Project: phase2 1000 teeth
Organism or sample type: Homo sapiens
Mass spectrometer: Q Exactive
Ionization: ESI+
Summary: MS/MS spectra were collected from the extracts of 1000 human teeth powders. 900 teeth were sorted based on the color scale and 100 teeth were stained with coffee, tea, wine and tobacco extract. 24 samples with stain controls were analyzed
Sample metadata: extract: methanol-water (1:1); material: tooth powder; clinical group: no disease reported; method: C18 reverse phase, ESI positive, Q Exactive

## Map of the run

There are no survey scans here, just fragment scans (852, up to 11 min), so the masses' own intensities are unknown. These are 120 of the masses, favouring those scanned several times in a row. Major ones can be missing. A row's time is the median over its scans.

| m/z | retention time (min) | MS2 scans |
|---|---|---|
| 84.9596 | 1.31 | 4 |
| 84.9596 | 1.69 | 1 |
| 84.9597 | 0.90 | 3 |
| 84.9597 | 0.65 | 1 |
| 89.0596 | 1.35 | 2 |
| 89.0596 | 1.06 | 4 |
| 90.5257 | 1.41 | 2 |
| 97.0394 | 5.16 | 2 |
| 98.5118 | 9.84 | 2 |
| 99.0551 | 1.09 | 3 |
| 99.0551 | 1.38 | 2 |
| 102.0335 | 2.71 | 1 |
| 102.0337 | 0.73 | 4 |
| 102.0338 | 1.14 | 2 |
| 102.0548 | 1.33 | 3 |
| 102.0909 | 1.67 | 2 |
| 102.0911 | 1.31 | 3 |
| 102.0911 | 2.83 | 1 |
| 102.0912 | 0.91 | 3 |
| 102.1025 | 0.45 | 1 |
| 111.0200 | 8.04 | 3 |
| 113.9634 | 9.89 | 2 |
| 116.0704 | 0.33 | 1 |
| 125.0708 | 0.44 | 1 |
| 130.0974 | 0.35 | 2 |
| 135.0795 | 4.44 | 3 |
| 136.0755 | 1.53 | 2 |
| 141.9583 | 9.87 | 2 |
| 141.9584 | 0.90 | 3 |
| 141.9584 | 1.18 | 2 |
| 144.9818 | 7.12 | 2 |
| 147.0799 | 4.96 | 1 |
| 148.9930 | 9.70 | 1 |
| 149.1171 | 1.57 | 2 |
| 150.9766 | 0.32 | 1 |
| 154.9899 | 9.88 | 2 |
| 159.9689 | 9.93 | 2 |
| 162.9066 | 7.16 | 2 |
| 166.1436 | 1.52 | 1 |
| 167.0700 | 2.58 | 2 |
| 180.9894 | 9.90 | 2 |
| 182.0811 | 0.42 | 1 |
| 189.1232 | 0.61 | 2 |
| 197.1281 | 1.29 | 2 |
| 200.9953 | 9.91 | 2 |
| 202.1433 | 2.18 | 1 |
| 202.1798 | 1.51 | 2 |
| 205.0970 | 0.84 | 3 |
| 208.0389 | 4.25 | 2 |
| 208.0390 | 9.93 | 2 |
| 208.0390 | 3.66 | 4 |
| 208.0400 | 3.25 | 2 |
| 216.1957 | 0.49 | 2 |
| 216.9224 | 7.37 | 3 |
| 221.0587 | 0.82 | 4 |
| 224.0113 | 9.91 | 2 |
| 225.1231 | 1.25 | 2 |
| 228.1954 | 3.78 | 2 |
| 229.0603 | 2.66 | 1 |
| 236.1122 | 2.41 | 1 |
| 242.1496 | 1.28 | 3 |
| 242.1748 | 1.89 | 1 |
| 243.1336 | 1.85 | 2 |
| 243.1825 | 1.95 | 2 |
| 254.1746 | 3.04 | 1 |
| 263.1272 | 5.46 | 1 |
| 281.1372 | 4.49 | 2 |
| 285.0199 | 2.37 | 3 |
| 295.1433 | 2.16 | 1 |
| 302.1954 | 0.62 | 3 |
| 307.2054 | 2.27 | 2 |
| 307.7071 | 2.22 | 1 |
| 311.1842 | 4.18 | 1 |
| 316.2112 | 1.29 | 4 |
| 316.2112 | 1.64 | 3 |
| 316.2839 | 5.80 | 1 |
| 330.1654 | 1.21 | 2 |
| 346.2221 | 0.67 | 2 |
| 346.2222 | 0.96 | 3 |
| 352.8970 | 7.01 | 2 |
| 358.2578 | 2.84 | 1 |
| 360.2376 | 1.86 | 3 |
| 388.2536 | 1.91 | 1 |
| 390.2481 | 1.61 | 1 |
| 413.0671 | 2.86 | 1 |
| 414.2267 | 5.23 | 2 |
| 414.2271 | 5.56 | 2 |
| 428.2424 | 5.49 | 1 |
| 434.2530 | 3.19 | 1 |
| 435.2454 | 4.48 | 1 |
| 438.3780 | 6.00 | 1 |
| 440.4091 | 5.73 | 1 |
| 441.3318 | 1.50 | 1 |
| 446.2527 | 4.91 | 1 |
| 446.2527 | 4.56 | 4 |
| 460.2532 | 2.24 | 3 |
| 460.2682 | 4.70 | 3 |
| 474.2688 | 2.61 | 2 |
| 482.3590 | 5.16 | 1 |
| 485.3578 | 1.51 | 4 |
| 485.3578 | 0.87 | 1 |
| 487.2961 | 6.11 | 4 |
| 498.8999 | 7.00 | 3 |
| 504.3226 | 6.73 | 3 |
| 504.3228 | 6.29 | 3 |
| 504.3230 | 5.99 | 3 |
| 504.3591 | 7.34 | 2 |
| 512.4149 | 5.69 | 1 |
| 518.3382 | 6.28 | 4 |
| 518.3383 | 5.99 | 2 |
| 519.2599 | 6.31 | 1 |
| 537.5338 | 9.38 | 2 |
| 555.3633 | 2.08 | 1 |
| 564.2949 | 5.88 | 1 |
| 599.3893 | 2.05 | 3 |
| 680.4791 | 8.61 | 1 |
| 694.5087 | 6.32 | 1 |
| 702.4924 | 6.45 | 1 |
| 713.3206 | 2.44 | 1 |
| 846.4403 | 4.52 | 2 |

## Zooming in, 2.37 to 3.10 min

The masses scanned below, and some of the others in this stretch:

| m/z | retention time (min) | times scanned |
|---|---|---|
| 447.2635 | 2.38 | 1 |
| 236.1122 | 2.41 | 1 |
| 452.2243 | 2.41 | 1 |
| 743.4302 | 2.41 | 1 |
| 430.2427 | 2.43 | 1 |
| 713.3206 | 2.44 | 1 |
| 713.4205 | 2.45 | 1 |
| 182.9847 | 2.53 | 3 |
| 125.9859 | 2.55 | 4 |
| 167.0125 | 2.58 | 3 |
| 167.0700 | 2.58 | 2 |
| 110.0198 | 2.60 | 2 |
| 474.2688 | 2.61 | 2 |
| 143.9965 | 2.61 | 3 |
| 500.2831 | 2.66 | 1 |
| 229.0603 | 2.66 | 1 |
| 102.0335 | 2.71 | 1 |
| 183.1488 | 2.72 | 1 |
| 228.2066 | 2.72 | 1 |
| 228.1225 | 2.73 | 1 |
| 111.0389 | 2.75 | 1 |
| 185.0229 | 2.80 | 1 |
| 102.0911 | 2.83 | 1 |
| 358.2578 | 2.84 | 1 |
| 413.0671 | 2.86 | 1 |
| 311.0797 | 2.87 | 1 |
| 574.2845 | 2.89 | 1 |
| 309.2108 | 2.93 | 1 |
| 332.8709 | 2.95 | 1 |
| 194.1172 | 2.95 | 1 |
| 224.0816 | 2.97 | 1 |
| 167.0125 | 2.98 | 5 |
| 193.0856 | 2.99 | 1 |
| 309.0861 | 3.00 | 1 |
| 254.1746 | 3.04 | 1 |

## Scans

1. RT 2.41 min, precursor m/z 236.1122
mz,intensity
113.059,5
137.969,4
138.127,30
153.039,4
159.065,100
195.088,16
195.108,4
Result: [M+NH4]+ of C9H14O6; a weak lead is triacetin, CC(=O)OCC(COC(C)=O)OC(C)=O or something close to it.
Possible structures for C9H14O6 [M+NH4]+ (probability):
  triacetin, CC(=O)OCC(COC(C)=O)OC(C)=O: 50%
  something else: 50%
Peak formulas, by exact mass:
  113.059 C6H9O2+
  153.039 C4H9O6+ (C5H9N lost)
  159.065 C7H11O4+ (C2H7NO2 lost)

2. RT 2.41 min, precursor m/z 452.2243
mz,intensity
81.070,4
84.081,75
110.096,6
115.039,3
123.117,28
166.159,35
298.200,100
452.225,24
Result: Tentatively COC(=O)CCC(=O)OCCN1C(C)(C)CC(OC(=O)CCC(=O)OC)CC1(C)C (C21H35NO8, [M+Na]+).
Possible structures for C21H35NO8 [M+Na]+ (probability):
  COC(=O)CCC(=O)OCCN1C(C)(C)CC(OC(=O)CCC(=O)OC)CC1(C)C: 52%
  something else: 48%
Peak formulas, by exact mass:
  81.070 C6H9+
  84.081 C5H10N+
  110.096 C7H12N+
  123.117 C9H15+
  166.159 C11H20N+
  452.225 C21H35NNaO8+ precursor

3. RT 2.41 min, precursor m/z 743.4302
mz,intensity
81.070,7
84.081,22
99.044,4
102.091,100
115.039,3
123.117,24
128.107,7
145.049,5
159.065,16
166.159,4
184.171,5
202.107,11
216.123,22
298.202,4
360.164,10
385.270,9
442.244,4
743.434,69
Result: By mass alone: 123.117 C9H15+, 84.081 C5H10N+, 81.070 C6H9+. Commonly read as 84.081 (lysine or pipecolate immonium), though other structures fit. Formula: undetermined. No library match.

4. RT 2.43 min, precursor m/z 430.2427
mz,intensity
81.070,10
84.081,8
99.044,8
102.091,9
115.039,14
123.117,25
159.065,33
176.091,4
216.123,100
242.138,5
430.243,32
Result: Appears at about the same time as scan 2, and the two masses fit one molecule, C21H35NO8, as [M+Na]+ there and [M+H]+ here. [M+H]+ of C21H35NO8, probably COC(=O)CCC(=O)OCCN1C(C)(C)CC(OC(=O)CCC(=O)OC)CC1(C)C. Likely class: Carboxylic acids and derivatives.
Possible structures for C21H35NO8 [M+H]+ (probability):
  COC(=O)CCC(=O)OCCN1C(C)(C)CC(OC(=O)CCC(=O)OC)CC1(C)C: 78%
  something else: 22%
Peak formulas, by exact mass:
  81.070 C6H9+
  84.081 C5H10N+ tetrahydropyridinium (piperidine type)
  99.044 C5H7O2+
  102.091 C5H12NO+
  115.039 C5H7O3+ (piece *C(=O)CCC(=O)OC)
  123.117 C9H15+
  159.065 C7H11O4+ (piece *CCOC(=O)CCC(=O)OC)
  176.091 C7H14NO4+
  216.123 C10H18NO4+
  242.138 C12H20NO4+
  430.243 C21H36NO8+ precursor

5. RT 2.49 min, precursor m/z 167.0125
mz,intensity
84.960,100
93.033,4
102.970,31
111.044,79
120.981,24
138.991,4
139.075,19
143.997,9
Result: Likely calcium adduct ion: CaC5H7N2O2+.

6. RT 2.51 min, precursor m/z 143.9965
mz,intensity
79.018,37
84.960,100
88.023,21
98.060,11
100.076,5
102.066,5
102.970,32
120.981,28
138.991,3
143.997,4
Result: Likely calcium adduct ion: CaC3H6NO3+.

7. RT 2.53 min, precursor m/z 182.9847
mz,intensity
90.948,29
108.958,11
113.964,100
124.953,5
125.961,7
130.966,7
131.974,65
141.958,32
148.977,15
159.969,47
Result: Reads as inorganic or metal-containing ion.

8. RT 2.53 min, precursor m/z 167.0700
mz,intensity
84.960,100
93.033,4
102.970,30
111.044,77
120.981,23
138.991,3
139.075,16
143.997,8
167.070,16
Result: The ion is C9H11O3+. Some main peaks are unassigned, so the spectrum may be mixed.

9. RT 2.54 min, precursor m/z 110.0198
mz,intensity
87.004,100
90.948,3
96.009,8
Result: Reads as inorganic or metal-containing ion.

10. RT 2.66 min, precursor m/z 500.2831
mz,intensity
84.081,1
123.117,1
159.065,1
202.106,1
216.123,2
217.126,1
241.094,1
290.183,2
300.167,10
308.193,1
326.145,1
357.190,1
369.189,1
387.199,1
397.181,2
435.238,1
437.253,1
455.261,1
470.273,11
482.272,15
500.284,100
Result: [M+Na]+ of C24H39N5O5; a weak lead is CC(C)CC(NC(=O)C(CC(C)C)NC(=O)C(Cc1ccccc1)NC(=O)C(N)CO)C(N)=O or something close to it. Likely class: Polypeptides.
Peak formulas, by exact mass:
  84.081 C5H10N+
  123.117 C9H15+
  241.094 C12H14N2NaO2+
  369.189 C18H26N4NaO3+
  387.199 C18H28N4NaO4+
  437.253 C23H34N4NaO3+ (CH5NO2 lost)
  455.261 C23H36N4NaO4+ (CH3NO lost)
  470.273 C23H37N5NaO4+ (CH2O lost)
  482.272 C24H37N5NaO4+ (H2O lost)
  500.284 C24H39N5NaO5+ precursor

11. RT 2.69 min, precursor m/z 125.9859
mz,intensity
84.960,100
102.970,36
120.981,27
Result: Likely calcium adduct ion: CaC3H4NO2+.

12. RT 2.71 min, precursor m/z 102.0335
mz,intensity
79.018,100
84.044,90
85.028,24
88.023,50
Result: Formula: undetermined. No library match.

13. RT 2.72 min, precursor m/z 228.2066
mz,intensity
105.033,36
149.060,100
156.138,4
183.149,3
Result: Best ion formula, uncertain: C12H26N3O+. This scan alone may not settle the call. Some main peaks are unassigned, so the spectrum may be mixed.

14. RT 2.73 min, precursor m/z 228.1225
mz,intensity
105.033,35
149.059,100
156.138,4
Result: [M+NH4]+ of C11H14O4, probably 2-(2-Hydroxyethoxy)ethyl benzoate, O=C(OCCOCCO)c1ccccc1. Likely class: Benzene and substituted derivatives.
Possible structures for C11H14O4 [M+NH4]+ (probability):
  2-(2-Hydroxyethoxy)ethyl benzoate, O=C(OCCOCCO)c1ccccc1: 74%
  something else: 26%
Peak formulas, by exact mass:
  105.033 C7H5O+ benzoyl
  149.059 C9H9O2+ (piece *CCOC(=O)c1ccccc1)

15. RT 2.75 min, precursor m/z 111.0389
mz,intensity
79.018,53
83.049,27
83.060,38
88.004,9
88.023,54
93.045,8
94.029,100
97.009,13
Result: Formula: undetermined. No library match.

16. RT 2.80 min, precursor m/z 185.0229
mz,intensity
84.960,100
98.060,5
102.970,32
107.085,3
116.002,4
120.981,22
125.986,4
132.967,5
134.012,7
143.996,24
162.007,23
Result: Likely calcium adduct ion: CaC5H9N2O3+.

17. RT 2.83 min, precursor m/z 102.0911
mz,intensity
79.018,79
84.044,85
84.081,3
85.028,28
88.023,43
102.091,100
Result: The ion is C5H12NO+.

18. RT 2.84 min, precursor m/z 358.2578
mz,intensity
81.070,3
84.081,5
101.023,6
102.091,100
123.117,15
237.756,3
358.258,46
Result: Best ion formula, uncertain: C19H36NO5+.
Possible structures for C19H35NO5 [M+H]+ (probability):
  CCCCOC(=O)CCC(=O)OC1CC(C)(C)N(CCO)C(C)(C)C1 (in silico): 12%
  something else: 88%
Peak formulas, by exact mass:
  84.081 C5H10N+
  101.023 C4H5O3+
  102.091 C5H12NO+
  123.117 C9H15+
  358.258 C19H36NO5+ precursor

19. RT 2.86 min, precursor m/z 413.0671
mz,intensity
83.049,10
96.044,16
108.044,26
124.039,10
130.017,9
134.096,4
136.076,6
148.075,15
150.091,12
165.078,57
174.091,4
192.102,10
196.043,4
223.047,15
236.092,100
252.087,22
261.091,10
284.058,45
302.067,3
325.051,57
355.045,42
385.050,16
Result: By mass alone: 150.091 C9H12NO+, 136.076 C8H10NO+. Formula: undetermined. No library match.

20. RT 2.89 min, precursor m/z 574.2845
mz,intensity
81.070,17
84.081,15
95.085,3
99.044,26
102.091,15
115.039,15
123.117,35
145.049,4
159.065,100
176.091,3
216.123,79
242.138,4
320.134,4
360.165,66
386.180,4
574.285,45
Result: Best ion formula, uncertain: C27H44NO12+.
Peak formulas, by exact mass:
  81.070 C6H9+
  84.081 C5H10N+
  99.044 C5H7O2+
  102.091 C5H12NO+
  115.039 C5H7O3+
  123.117 C9H15+
  159.065 C7H11O4+
  216.123 C10H18NO4+
  360.165 C16H26NO8+
  574.285 C27H44NO12+ precursor

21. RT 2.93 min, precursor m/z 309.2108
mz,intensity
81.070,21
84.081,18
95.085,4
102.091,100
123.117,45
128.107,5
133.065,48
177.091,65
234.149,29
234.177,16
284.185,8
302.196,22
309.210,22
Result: By mass alone: 123.117 C9H15+, 84.081 C5H10N+, 81.070 C6H9+. Commonly read as 84.081 (lysine or pipecolate immonium), though other structures fit. Formula: undetermined. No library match.

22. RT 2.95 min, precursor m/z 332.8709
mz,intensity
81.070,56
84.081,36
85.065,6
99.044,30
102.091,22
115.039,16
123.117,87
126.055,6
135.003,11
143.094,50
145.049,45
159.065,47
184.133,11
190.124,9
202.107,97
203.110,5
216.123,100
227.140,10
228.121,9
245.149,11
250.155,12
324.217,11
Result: By mass alone: 126.055 C6H8NO2+, 123.117 C9H15+, 115.039 C5H7O3+, 102.091 C5H12NO+, 84.081 C5H10N+, 81.070 C6H9+. Commonly read as 84.081 (lysine or pipecolate immonium), though other structures fit. Formula: undetermined. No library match.

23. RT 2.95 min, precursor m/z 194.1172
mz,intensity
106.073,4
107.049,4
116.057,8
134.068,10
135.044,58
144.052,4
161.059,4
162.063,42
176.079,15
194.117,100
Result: The ion is C11H16NO2+.

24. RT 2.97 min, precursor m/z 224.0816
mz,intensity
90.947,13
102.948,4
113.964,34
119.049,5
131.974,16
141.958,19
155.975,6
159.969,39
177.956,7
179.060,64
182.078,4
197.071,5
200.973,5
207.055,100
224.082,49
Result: Tentatively phenazine-1-carboxamide, NC(=O)c1cccc2nc3ccccc3nc12 (C13H9N3O, [M+H]+). Likely class: Diazanaphthalenes.
Possible structures for C13H9N3O [M+H]+ (probability):
  phenazine-1-carboxamide, NC(=O)c1cccc2nc3ccccc3nc12: 65%
  something else: 35%
Peak formulas, by exact mass:
  119.049 C8H7O+
  179.060 C12H7N2+ (CH3NO lost)
  197.071 C12H9N2O+ (HCN lost)
  207.055 C13H7N2O+ (NH3 lost)
  224.082 C13H10N3O+ precursor

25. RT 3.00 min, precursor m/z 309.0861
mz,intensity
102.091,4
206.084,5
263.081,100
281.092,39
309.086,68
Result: [M+H]+ of C17H12N2O4, probably Flazin, O=C(O)c1cc2c([nH]c3ccccc32)c(-c2ccc(CO)o2)n1.
Possible structures for C17H12N2O4 [M+H]+ (probability):
  Flazin, O=C(O)c1cc2c([nH]c3ccccc32)c(-c2ccc(CO)o2)n1: 76%
  something else: 24%
Peak formulas, by exact mass:
  263.081 C16H11N2O2+ (CH2O2 lost)
  281.092 C16H13N2O3+ (CO lost)
  309.086 C17H13N2O4+ precursor

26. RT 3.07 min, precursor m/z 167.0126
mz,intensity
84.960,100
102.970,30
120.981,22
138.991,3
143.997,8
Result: Reads as inorganic or metal-containing ion.

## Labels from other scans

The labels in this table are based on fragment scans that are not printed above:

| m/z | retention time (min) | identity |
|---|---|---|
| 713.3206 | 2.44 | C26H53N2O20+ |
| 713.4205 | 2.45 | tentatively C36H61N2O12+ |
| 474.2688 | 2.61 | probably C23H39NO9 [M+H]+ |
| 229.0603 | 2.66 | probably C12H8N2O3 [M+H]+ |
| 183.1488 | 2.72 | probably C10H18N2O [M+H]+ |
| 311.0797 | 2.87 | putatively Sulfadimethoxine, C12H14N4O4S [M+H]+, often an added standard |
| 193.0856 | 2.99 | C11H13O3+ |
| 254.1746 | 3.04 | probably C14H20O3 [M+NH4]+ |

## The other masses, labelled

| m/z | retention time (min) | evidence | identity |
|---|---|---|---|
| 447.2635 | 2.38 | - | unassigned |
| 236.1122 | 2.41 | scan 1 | tentatively triacetin or an isomer, C9H14O6 [M+NH4]+ |
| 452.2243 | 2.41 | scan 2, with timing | probably [M+Na]+ of the molecule that gives 430.2427 (C21H35NO8), usually a lab contaminant |
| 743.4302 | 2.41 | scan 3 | unassigned |
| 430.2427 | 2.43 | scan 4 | likely COC(=O)CCC(=O)OCCN1C(C)(C)CC(OC(=O)CCC(=O)OC)CC1(C)C, C21H35NO8 [M+H]+, usually a lab contaminant |
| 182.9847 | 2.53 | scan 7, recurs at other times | probably an inorganic or metal-containing ion (perhaps background, or a peak's tail) |
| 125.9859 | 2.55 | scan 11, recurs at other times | probably a calcium adduct ion (perhaps background, or a peak's tail) |
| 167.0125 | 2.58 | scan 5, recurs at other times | probably a calcium adduct ion (perhaps background, or a peak's tail) |
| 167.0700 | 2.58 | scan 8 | probably C9H11O3+ (the spectrum may be mixed) |
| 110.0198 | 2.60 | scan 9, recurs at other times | probably an inorganic or metal-containing ion (perhaps background, or a peak's tail) |
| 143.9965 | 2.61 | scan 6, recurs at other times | probably a calcium adduct ion (perhaps background, or a peak's tail) |
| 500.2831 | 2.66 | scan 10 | tentatively CC(C)CC(NC(=O)C(CC(C)C)NC(=O)C(Cc1ccccc1)NC(=O)C(N)CO)C(N)=O or an isomer, C24H39N5O5 [M+Na]+ |
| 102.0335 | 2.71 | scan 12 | unassigned |
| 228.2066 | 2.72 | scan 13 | tentatively C12H26N3O+ (the spectrum may be mixed) |
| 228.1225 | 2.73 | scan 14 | likely 2-(2-Hydroxyethoxy)ethyl benzoate, C11H14O4 [M+NH4]+, usually a lab contaminant |
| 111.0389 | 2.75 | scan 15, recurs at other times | unassigned (perhaps background, or a peak's tail) |
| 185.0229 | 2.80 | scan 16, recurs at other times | probably a calcium adduct ion (perhaps background, or a peak's tail) |
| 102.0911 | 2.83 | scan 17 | probably C5H12NO+ |
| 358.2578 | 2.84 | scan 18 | tentatively C19H36NO5+ |
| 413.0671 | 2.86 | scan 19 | unassigned |
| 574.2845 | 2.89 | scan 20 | tentatively C27H44NO12+ |
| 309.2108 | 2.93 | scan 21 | unassigned |
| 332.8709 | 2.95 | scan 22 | unassigned |
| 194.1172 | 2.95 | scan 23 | probably C11H16NO2+ |
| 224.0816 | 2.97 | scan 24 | tentatively phenazine-1-carboxamide, C13H9N3O [M+H]+ |
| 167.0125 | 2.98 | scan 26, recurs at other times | probably an inorganic or metal-containing ion (perhaps background, or a peak's tail) |
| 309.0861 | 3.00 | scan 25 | likely Flazin, C17H12N2O4 [M+H]+ |

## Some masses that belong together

- At 2.43 min, 2 masses probably come from one molecule, likely COC(=O)CCC(=O)OCCN1C(C)(C)CC(OC(=O)CCC(=O)OC)CC1(C)C (C21H35NO8), usually a lab contaminant: 430.2427 [M+H]+ and 452.2243 [M+Na]+.